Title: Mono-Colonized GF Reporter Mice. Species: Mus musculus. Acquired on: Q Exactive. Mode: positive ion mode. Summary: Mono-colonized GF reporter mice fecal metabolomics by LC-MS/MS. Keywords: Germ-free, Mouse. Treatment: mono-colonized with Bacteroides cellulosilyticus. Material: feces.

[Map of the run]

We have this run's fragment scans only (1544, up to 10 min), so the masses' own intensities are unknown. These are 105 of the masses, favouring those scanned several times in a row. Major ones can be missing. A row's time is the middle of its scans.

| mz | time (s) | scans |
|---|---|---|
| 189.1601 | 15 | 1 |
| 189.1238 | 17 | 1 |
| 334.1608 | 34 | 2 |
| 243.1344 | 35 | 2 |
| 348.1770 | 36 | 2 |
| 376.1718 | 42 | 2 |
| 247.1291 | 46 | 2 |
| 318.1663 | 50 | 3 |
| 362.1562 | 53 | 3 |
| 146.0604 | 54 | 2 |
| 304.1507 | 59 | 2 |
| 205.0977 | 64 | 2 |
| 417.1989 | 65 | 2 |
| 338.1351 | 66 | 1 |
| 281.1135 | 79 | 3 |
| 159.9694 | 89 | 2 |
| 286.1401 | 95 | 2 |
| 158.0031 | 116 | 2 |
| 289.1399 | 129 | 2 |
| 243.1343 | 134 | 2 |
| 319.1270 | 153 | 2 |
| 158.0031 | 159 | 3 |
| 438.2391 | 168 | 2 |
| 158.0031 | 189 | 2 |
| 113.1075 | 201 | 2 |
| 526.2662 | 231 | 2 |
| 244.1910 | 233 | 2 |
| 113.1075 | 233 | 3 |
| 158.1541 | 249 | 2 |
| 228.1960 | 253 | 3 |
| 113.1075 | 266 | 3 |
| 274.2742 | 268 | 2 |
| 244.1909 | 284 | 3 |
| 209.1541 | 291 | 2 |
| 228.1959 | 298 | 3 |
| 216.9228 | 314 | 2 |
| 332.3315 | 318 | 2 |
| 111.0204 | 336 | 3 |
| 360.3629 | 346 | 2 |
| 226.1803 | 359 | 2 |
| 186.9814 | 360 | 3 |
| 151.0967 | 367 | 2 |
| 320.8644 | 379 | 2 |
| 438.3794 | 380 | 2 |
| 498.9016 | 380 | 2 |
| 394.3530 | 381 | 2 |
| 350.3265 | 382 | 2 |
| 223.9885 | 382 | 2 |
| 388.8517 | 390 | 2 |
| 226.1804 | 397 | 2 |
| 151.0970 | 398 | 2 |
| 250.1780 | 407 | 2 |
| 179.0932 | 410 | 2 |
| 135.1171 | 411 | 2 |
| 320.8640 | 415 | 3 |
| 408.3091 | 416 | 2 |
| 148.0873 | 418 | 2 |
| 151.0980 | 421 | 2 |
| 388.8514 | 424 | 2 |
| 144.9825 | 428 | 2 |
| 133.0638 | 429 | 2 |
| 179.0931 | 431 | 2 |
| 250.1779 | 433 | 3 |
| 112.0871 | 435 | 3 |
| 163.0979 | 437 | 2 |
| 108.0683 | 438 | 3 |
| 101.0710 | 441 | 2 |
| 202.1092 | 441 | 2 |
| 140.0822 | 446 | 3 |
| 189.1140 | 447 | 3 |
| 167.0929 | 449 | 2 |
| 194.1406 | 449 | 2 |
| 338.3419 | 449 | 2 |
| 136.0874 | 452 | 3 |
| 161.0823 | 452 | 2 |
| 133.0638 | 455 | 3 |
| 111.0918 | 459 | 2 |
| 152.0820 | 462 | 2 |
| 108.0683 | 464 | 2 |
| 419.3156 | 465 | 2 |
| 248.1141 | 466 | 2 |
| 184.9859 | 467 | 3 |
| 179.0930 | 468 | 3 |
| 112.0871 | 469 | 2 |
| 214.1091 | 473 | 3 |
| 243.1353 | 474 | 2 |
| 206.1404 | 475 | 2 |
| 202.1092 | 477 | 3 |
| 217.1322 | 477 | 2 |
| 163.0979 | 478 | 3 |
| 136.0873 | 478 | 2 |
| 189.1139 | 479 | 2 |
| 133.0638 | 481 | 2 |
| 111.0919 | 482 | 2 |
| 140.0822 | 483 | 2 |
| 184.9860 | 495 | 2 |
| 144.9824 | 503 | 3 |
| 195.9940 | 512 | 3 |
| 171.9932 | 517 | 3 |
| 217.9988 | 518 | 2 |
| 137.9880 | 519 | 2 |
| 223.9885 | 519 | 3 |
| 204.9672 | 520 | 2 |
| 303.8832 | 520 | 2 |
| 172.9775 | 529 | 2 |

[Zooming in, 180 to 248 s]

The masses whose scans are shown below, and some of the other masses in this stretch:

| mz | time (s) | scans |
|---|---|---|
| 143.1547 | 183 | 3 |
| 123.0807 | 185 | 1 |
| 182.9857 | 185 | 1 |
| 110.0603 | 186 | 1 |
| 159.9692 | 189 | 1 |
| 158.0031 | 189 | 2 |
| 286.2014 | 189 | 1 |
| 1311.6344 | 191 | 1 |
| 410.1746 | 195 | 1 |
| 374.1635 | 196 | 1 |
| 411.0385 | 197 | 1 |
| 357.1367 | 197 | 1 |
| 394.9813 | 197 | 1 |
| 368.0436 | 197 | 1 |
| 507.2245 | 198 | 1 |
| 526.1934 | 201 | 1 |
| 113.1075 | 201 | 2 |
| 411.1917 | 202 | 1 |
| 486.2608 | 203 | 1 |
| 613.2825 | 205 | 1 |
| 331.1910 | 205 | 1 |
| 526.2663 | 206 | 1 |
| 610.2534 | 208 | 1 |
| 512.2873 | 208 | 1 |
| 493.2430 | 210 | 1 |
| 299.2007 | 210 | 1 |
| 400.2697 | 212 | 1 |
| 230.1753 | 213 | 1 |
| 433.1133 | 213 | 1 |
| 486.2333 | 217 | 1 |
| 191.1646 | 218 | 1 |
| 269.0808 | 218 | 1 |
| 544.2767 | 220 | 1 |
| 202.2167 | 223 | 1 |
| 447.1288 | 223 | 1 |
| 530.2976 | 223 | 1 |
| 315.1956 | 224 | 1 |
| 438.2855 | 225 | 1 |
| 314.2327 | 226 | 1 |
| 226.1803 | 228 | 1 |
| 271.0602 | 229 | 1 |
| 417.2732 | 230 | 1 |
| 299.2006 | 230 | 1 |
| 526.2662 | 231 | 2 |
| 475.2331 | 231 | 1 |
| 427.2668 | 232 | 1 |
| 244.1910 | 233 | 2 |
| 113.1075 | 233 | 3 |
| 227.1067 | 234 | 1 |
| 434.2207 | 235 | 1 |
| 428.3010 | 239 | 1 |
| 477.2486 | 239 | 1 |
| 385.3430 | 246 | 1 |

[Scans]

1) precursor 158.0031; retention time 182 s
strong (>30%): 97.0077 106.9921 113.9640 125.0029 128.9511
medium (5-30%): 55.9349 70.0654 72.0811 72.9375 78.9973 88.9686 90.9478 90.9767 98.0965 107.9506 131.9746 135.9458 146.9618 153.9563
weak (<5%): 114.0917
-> No confident match or formula.

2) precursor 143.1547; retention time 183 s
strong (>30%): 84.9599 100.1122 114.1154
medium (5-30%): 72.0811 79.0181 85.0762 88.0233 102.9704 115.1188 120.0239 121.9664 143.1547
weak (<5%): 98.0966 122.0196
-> C8H19N2+; most likely C8H18N2 as [M+H]+. No structure assigned.
Peak formulas, by exact mass: 72.0811 C4H10N+ loss of C4H9N; 85.0762 C4H9N2+ loss of C4H10; 98.0966 C6H12N+ loss of C2H7N; 100.1122 C6H14N+ loss of C2H5N; 143.1547 C8H19N2+ (precursor)

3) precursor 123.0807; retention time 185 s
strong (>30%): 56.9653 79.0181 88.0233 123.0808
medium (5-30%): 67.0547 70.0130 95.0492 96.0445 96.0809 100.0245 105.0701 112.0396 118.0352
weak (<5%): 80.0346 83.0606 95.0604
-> Composition C8H11O+; not identified further. May be an in-source fragment.

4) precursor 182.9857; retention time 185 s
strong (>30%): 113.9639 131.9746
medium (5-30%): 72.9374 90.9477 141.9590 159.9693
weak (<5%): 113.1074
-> Reads as inorganic or metal-containing ion.

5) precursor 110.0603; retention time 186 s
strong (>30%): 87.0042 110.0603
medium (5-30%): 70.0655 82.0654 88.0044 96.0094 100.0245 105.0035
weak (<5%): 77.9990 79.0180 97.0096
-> Tentative composition C6H8NO+. The call may need more than this one scan. Much of the strong signal is not assigned to this ion.

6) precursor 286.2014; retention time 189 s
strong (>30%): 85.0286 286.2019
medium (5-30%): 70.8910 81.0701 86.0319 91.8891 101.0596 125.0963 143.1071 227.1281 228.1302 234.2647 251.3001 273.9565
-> Composition C15H28NO4+; not identified further. Likely class: Fatty Acyls.
Peak formulas, by exact mass: 81.0701 C6H9+; 85.0286 C4H5O2+; 101.0596 C5H9O2+; 125.0963 C8H13O+; 143.1071 C8H15O2+; 227.1281 C12H19O4+ loss of C3H9N; 286.2019 C15H28NO4+ (precursor)

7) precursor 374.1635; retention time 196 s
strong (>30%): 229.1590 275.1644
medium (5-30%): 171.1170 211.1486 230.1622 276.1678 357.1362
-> C17H28NO6S+; most likely C17H24O6S as [M+NH4]+. No structure assigned.
Peak formulas, by exact mass: 171.1170 C13H15+; 211.1486 C16H19+; 229.1590 C16H21O+; 275.1644 C17H23O3+; 357.1362 C17H25O6S+ loss of NH3

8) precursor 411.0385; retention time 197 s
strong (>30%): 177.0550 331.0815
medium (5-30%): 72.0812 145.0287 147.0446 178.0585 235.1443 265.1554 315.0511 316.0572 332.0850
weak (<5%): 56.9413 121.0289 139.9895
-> Mass differences fit SO3 to 331.0815. Small ions: 72.0812 C4H10N+.

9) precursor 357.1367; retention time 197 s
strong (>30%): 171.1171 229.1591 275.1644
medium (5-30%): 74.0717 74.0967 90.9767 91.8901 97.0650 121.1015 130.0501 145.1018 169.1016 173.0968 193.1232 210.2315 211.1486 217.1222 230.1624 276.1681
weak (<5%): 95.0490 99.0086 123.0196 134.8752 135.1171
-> Appears at about the same time as scan 7, and together they fit one molecule, C17H24O6S, as [M+NH4]+ there and [M+H]+ here. The ion is then C17H25O6S+.
Peak formulas, by exact mass: 95.0490 C6H7O+; 97.0650 C6H9O+; 99.0086 C4H3O3+; 121.1015 C9H13+; 135.1171 C10H15+; 145.1018 C11H13+; 169.1016 C13H13+; 171.1171 C13H15+; 173.0968 C12H13O+; 193.1232 C12H17O2+; 211.1486 C16H19+; 217.1222 C14H17O2+; 229.1591 C16H21O+; 275.1644 C17H23O3+ loss of H2O3S

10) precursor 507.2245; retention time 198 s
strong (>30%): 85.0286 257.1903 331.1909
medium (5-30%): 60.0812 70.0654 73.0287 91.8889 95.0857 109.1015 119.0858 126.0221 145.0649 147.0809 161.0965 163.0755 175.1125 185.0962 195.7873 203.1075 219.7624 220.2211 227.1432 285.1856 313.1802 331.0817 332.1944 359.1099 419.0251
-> Tentative composition C26H35O10+.
Peak formulas, by exact mass: 73.0287 C3H5O2+; 85.0286 C4H5O2+; 95.0857 C7H11+; 109.1015 C8H13+; 119.0858 C9H11+; 145.0649 C10H9O+; 147.0809 C10H11O+; 161.0965 C11H13O+; 163.0755 C10H11O2+; 175.1125 C12H15O+; 185.0962 C13H13O+; 203.1075 C13H15O2+; 227.1432 C16H19O+; 257.1903 C18H25O+; 285.1856 C19H25O2+; 313.1802 C20H25O3+; 331.0817 C17H15O7+; 331.1909 C20H27O4+

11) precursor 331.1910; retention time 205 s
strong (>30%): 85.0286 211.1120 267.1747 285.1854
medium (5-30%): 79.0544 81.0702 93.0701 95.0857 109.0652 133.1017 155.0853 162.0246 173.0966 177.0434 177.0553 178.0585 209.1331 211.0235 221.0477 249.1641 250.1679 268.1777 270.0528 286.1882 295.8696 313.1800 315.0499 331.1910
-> Composition C20H27O4+; not identified further.
Peak formulas, by exact mass: 79.0544 C6H7+; 81.0702 C6H9+; 85.0286 C4H5O2+; 93.0701 C7H9+; 95.0857 C7H11+; 109.0652 C7H9O+; 133.1017 C10H13+; 155.0853 C12H11+; 173.0966 C12H13O+; 177.0553 C10H9O3+; 209.1331 C16H17+; 211.1120 C15H15O+; 249.1641 C19H21+; 267.1747 C19H23O+ loss of CH2O2 + H2O; 285.1854 C19H25O2+ loss of CH2O2; 313.1800 C20H25O3+ loss of H2O; 331.1910 C20H27O4+ (precursor)

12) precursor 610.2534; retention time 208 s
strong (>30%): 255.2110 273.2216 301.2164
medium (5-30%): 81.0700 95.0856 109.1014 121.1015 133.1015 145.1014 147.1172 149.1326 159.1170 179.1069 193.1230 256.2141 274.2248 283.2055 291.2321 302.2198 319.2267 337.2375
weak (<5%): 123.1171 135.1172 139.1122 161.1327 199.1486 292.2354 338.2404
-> C26H44NO13S+; most likely C26H40O13S as [M+NH4]+. No structure assigned. Likely class: Prenol lipids.
Peak formulas, by exact mass: 81.0700 C6H9+; 95.0856 C7H11+; 109.1014 C8H13+; 121.1015 C9H13+; 123.1171 C9H15+; 133.1015 C10H13+; 135.1172 C10H15+; 139.1122 C9H15O+; 145.1014 C11H13+; 147.1172 C11H15+; 149.1326 C11H17+; 159.1170 C12H15+; 161.1327 C12H17+; 179.1069 C11H15O2+; 193.1230 C12H17O2+; 199.1486 C15H19+; 255.2110 C19H27+; 273.2216 C19H29O+; 283.2055 C20H27O+; 291.2321 C19H31O2+; 301.2164 C20H29O2+; 319.2267 C20H31O3+; 337.2375 C20H33O4+

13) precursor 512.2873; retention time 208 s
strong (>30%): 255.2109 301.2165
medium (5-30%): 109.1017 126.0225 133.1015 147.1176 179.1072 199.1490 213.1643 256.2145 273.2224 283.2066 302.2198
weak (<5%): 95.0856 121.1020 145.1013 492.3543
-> Small ions: 147.1176 C11H15+, 133.1015 C10H13+, 109.1017 C8H13+.

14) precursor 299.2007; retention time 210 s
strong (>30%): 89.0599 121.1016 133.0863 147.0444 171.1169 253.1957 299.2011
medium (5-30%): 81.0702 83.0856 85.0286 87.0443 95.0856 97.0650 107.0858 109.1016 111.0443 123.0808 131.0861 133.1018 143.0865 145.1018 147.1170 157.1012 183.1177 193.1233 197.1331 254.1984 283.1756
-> C20H27O2+; most likely C20H26O2 as [M+H]+. No structure assigned.
Peak formulas, by exact mass: 81.0702 C6H9+; 83.0856 C6H11+; 85.0286 C4H5O2+; 87.0443 C4H7O2+; 95.0856 C7H11+; 97.0650 C6H9O+; 107.0858 C8H11+; 109.1016 C8H13+; 111.0443 C6H7O2+; 121.1016 C9H13+; 123.0808 C8H11O+; 131.0861 C10H11+; 133.1018 C10H13+; 143.0865 C11H11+; 145.1018 C11H13+; 147.0444 C9H7O2+; 147.1170 C11H15+; 157.1012 C12H13+; 171.1169 C13H15+; 183.1177 C14H15+; 193.1233 C12H17O2+; 197.1331 C15H17+; 253.1957 C19H25+ loss of CH2O2; 299.2011 C20H27O2+ (precursor)
Chance of each structure for C20H26O2 [M+H]+: C=C(C)c1ccc2c(c1)CCC1C(C)(C(=O)O)CCCC21C (15%); C=CCc1ccc2c(c1)CCC1C(C)(C(=O)O)CCCC21C (10%); other (75%)

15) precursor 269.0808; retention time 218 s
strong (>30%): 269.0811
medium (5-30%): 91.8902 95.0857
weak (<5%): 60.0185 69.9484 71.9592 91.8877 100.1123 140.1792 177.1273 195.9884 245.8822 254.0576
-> Composition C16H13O4+; not identified further. A better scan would help confirm this.

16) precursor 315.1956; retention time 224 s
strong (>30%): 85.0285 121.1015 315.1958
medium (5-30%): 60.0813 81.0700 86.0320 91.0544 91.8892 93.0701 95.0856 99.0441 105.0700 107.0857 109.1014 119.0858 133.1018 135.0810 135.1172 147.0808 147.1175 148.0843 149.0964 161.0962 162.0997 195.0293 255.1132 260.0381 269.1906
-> Composition C20H27O3+; not identified further.
Peak formulas, by exact mass: 81.0700 C6H9+; 85.0285 C4H5O2+; 91.0544 C7H7+; 93.0701 C7H9+; 95.0856 C7H11+; 99.0441 C5H7O2+; 105.0700 C8H9+; 107.0857 C8H11+; 109.1014 C8H13+; 119.0858 C9H11+; 121.1015 C9H13+; 133.1018 C10H13+; 135.0810 C9H11O+; 135.1172 C10H15+; 147.0808 C10H11O+; 147.1175 C11H15+; 149.0964 C10H13O+; 161.0962 C11H13O+; 269.1906 C19H25O+ loss of CH2O2; 315.1958 C20H27O3+ (precursor)

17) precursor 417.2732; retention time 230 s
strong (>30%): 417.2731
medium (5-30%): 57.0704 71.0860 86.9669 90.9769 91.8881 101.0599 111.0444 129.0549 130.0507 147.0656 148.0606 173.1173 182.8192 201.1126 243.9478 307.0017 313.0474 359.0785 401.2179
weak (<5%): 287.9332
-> Composition C22H38N2NaO4+; not identified further. Another ion of the same compound would help confirm this.
Peak formulas, by exact mass: 57.0704 C4H9+; 71.0860 C5H11+; 101.0599 C5H9O2+; 111.0444 C6H7O2+; 129.0549 C6H9O3+; 130.0507 C5H8NO3+; 147.0656 C6H11O4+; 148.0606 C5H10NO4+; 173.1173 C9H17O3+; 201.1126 C10H17O4+; 417.2731 C22H38N2NaO4+ (precursor)

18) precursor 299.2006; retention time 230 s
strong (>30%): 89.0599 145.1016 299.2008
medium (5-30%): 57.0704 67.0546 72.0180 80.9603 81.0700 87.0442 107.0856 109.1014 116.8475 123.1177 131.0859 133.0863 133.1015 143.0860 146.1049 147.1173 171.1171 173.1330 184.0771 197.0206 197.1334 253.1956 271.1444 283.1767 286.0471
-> Tentative composition C20H27O2+.
Peak formulas, by exact mass: 57.0704 C4H9+; 67.0546 C5H7+; 81.0700 C6H9+; 87.0442 C4H7O2+; 107.0856 C8H11+; 109.1014 C8H13+; 123.1177 C9H15+; 131.0859 C10H11+; 133.1015 C10H13+; 143.0860 C11H11+; 145.1016 C11H13+; 147.1173 C11H15+; 171.1171 C13H15+; 173.1330 C13H17+; 197.1334 C15H17+; 253.1956 C19H25+ loss of CH2O2; 299.2008 C20H27O2+ (precursor)
Chance of each structure: CC(C)(O)c1ccc2c(c1)CCC1C(C)(C(=O)O)CCCC21C as [M+H-H2O]+ (17%); C=C(C)c1ccc2c(c1)CCC1C(C)(C(=O)O)CCCC21C as [M+H]+ (12%); C=CCc1ccc2c(c1)CCC1C(C)(C(=O)O)CCCC21C as [M+H]+ (7%); other (64%)

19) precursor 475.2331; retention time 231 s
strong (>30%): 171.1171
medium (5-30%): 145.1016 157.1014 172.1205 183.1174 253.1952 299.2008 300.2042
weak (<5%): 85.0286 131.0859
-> C26H35O8+; most likely C26H34O8 as [M+H]+. No structure assigned.
Peak formulas, by exact mass: 85.0286 C4H5O2+; 131.0859 C10H11+; 145.1016 C11H13+; 157.1014 C12H13+; 171.1171 C13H15+; 183.1174 C14H15+; 253.1952 C19H25+; 299.2008 C20H27O2+

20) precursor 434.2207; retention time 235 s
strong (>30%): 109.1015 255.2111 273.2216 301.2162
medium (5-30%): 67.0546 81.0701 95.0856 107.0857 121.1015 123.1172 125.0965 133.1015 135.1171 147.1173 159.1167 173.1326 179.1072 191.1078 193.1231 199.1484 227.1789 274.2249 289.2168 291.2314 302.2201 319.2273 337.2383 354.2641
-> Tentative composition C20H36NO7S+.
Peak formulas, by exact mass: 67.0546 C5H7+; 81.0701 C6H9+; 95.0856 C7H11+; 107.0857 C8H11+; 109.1015 C8H13+; 121.1015 C9H13+; 123.1172 C9H15+; 125.0965 C8H13O+; 133.1015 C10H13+; 135.1171 C10H15+; 147.1173 C11H15+; 159.1167 C12H15+; 173.1326 C13H17+; 179.1072 C11H15O2+; 191.1078 C12H15O2+; 193.1231 C12H17O2+; 199.1484 C15H19+; 227.1789 C17H23+; 255.2111 C19H27+; 273.2216 C19H29O+; 289.2168 C19H29O2+; 291.2314 C19H31O2+; 337.2383 C20H33O4+ loss of H3NO3S; 354.2641 C20H36NO4+ loss of SO3

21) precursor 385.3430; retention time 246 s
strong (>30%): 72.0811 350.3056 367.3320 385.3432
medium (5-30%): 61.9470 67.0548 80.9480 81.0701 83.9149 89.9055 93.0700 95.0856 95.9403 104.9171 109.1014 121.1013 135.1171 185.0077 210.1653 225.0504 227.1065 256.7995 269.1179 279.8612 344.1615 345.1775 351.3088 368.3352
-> C22H45N2O3+; most likely C22H44N2O3 as [M+H]+. No structure assigned.
Peak formulas, by exact mass: 67.0548 C5H7+; 72.0811 C4H10N+; 81.0701 C6H9+; 93.0700 C7H9+; 95.0856 C7H11+; 109.1014 C8H13+; 121.1013 C9H13+; 135.1171 C10H15+; 350.3056 C22H40NO2+ loss of H2O + NH3; 367.3320 C22H43N2O2+ loss of H2O; 385.3432 C22H45N2O3+ (precursor)

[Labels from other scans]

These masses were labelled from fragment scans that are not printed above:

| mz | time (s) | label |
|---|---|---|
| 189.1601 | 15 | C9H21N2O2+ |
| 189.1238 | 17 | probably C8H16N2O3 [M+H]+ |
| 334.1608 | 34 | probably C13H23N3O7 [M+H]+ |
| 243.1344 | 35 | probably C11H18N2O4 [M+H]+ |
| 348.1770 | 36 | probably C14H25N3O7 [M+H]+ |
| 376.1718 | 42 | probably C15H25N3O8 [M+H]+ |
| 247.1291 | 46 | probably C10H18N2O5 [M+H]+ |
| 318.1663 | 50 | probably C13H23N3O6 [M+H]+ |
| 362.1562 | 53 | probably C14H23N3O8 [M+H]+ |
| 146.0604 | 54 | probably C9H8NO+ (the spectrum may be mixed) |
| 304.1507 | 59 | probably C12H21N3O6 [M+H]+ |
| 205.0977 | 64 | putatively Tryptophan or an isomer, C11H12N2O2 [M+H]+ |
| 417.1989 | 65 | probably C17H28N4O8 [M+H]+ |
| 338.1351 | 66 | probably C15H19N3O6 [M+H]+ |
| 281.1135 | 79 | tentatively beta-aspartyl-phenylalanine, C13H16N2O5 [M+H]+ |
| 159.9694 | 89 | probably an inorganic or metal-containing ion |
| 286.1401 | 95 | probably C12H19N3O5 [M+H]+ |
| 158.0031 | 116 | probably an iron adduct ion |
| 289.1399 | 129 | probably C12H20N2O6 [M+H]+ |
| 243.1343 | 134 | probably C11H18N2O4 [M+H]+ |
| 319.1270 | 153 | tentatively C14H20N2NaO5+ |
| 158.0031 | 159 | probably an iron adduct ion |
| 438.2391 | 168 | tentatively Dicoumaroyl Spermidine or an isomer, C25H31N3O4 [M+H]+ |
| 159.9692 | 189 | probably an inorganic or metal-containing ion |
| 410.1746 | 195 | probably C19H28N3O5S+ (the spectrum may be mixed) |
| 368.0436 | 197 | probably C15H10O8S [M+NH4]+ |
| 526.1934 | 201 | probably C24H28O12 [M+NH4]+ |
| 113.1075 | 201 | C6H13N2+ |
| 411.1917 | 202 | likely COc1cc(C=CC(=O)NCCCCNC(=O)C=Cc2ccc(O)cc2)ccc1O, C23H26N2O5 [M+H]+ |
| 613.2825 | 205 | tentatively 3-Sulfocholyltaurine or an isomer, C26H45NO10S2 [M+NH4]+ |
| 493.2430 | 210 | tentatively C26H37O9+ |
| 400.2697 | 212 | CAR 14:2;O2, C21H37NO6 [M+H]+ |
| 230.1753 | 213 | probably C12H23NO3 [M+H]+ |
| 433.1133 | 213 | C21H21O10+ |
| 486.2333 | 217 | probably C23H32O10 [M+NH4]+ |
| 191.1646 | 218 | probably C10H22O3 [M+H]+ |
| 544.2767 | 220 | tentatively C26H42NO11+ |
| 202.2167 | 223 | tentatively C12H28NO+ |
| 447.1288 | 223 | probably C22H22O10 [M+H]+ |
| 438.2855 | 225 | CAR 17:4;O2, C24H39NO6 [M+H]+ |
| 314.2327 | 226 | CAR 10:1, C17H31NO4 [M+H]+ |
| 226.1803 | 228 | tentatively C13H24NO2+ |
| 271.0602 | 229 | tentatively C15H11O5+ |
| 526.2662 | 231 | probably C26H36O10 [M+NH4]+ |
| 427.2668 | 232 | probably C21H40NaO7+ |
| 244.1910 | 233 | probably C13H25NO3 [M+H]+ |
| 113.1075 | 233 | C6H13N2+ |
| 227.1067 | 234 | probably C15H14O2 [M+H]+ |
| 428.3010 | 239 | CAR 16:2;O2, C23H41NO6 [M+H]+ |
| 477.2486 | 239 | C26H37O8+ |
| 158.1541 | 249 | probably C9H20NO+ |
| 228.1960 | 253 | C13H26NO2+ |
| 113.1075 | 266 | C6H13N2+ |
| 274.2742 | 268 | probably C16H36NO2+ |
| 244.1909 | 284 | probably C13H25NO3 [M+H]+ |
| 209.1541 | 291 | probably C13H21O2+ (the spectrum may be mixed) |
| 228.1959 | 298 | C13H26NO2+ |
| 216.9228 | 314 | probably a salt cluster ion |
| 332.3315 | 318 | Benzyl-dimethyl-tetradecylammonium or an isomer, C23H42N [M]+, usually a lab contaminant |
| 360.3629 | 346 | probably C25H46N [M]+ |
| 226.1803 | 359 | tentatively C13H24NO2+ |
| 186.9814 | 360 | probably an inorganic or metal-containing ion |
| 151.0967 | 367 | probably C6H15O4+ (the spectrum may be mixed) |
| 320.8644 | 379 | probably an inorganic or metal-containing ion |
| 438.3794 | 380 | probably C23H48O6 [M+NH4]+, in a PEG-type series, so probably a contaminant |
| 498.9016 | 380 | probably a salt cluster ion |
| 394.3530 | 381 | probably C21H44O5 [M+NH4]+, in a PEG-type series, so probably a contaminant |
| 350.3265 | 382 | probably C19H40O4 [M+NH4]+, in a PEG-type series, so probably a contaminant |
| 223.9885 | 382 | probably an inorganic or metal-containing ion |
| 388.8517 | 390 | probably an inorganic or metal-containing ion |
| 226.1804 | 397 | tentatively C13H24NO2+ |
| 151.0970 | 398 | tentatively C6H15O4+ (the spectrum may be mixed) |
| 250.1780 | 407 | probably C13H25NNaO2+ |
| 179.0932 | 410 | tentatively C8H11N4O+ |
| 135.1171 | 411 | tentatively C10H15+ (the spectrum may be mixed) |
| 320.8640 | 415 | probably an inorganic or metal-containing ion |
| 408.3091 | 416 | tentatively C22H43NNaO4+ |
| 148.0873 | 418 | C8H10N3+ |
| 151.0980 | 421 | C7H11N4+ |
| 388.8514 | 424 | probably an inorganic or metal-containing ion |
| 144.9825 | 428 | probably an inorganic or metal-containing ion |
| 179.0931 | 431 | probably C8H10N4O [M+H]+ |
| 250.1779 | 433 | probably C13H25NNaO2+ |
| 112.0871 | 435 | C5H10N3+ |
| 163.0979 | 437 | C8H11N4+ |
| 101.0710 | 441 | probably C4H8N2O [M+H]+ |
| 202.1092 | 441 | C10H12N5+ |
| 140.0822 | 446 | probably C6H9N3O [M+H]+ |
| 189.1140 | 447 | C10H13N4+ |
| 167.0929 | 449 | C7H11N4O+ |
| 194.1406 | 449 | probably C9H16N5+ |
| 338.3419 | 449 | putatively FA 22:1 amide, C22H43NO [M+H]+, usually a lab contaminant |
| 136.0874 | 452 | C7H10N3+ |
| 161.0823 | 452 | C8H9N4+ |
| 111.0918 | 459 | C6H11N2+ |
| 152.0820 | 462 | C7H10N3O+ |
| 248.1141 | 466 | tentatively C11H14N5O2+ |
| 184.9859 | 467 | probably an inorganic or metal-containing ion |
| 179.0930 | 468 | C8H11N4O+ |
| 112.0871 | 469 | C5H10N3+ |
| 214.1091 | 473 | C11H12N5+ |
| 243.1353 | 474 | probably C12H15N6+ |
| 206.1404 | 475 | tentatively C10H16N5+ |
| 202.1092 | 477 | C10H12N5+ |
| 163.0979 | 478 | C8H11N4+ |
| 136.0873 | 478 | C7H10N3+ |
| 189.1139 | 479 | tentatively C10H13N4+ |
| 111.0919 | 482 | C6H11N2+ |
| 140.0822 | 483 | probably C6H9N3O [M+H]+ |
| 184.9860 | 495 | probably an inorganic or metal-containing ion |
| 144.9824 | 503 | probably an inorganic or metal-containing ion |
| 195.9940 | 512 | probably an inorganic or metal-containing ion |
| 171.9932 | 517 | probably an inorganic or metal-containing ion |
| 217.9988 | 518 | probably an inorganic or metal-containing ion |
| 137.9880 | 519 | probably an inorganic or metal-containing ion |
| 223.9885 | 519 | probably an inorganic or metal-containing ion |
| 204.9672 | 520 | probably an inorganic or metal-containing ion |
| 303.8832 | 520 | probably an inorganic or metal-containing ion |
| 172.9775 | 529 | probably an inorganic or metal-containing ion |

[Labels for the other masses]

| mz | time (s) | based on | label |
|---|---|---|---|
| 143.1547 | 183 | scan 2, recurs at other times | probably C8H18N2 [M+H]+ (perhaps background, or a peak's tail) |
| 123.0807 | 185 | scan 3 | probably C8H11O+ |
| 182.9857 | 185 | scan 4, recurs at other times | probably an inorganic or metal-containing ion (perhaps background, or a peak's tail) |
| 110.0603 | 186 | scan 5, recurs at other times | tentatively C6H8NO+ (the spectrum may be mixed) (perhaps background, or a peak's tail) |
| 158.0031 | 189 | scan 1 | not assigned |
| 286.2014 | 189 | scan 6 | C15H28NO4+ |
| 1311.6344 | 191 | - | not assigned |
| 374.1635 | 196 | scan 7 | probably C17H24O6S [M+NH4]+ |
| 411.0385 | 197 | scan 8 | not assigned |
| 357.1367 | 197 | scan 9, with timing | probably [M+H]+ of the molecule that gives 374.1635 (C17H24O6S) |
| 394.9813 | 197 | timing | probably [M+2Na-H]+ of the molecule that gives 368.0436 (C15H10O8S) |
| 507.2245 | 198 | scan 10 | tentatively C26H35O10+ |
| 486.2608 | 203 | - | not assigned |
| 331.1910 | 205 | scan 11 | C20H27O4+ |
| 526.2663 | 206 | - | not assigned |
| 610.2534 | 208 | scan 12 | probably C26H40O13S [M+NH4]+ |
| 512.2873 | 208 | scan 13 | not assigned |
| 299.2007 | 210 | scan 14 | probably C20H26O2 [M+H]+ |
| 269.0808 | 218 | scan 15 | probably C16H13O4+ |
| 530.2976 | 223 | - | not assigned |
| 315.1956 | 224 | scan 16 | C20H27O3+ |
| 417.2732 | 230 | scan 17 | probably C22H38N2NaO4+ |
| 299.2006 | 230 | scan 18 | tentatively C20H27O2+ |
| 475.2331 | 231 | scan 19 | probably C26H34O8 [M+H]+ |
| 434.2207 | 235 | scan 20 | tentatively C20H36NO7S+ |
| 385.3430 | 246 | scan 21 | probably C22H44N2O3 [M+H]+ |
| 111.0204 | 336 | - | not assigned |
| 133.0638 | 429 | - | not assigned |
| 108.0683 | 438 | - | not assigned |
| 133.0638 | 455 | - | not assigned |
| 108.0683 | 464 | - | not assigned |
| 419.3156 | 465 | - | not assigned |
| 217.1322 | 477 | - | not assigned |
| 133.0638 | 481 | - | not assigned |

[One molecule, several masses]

- At 196 s, 2 masses probably come from one molecule, C17H24O6S: 374.1635 [M+NH4]+ and 357.1367 [M+H]+.
- At 197 s, 2 masses probably come from one molecule, C15H10O8S: 368.0436 [M+NH4]+ and 394.9813 [M+2Na-H]+.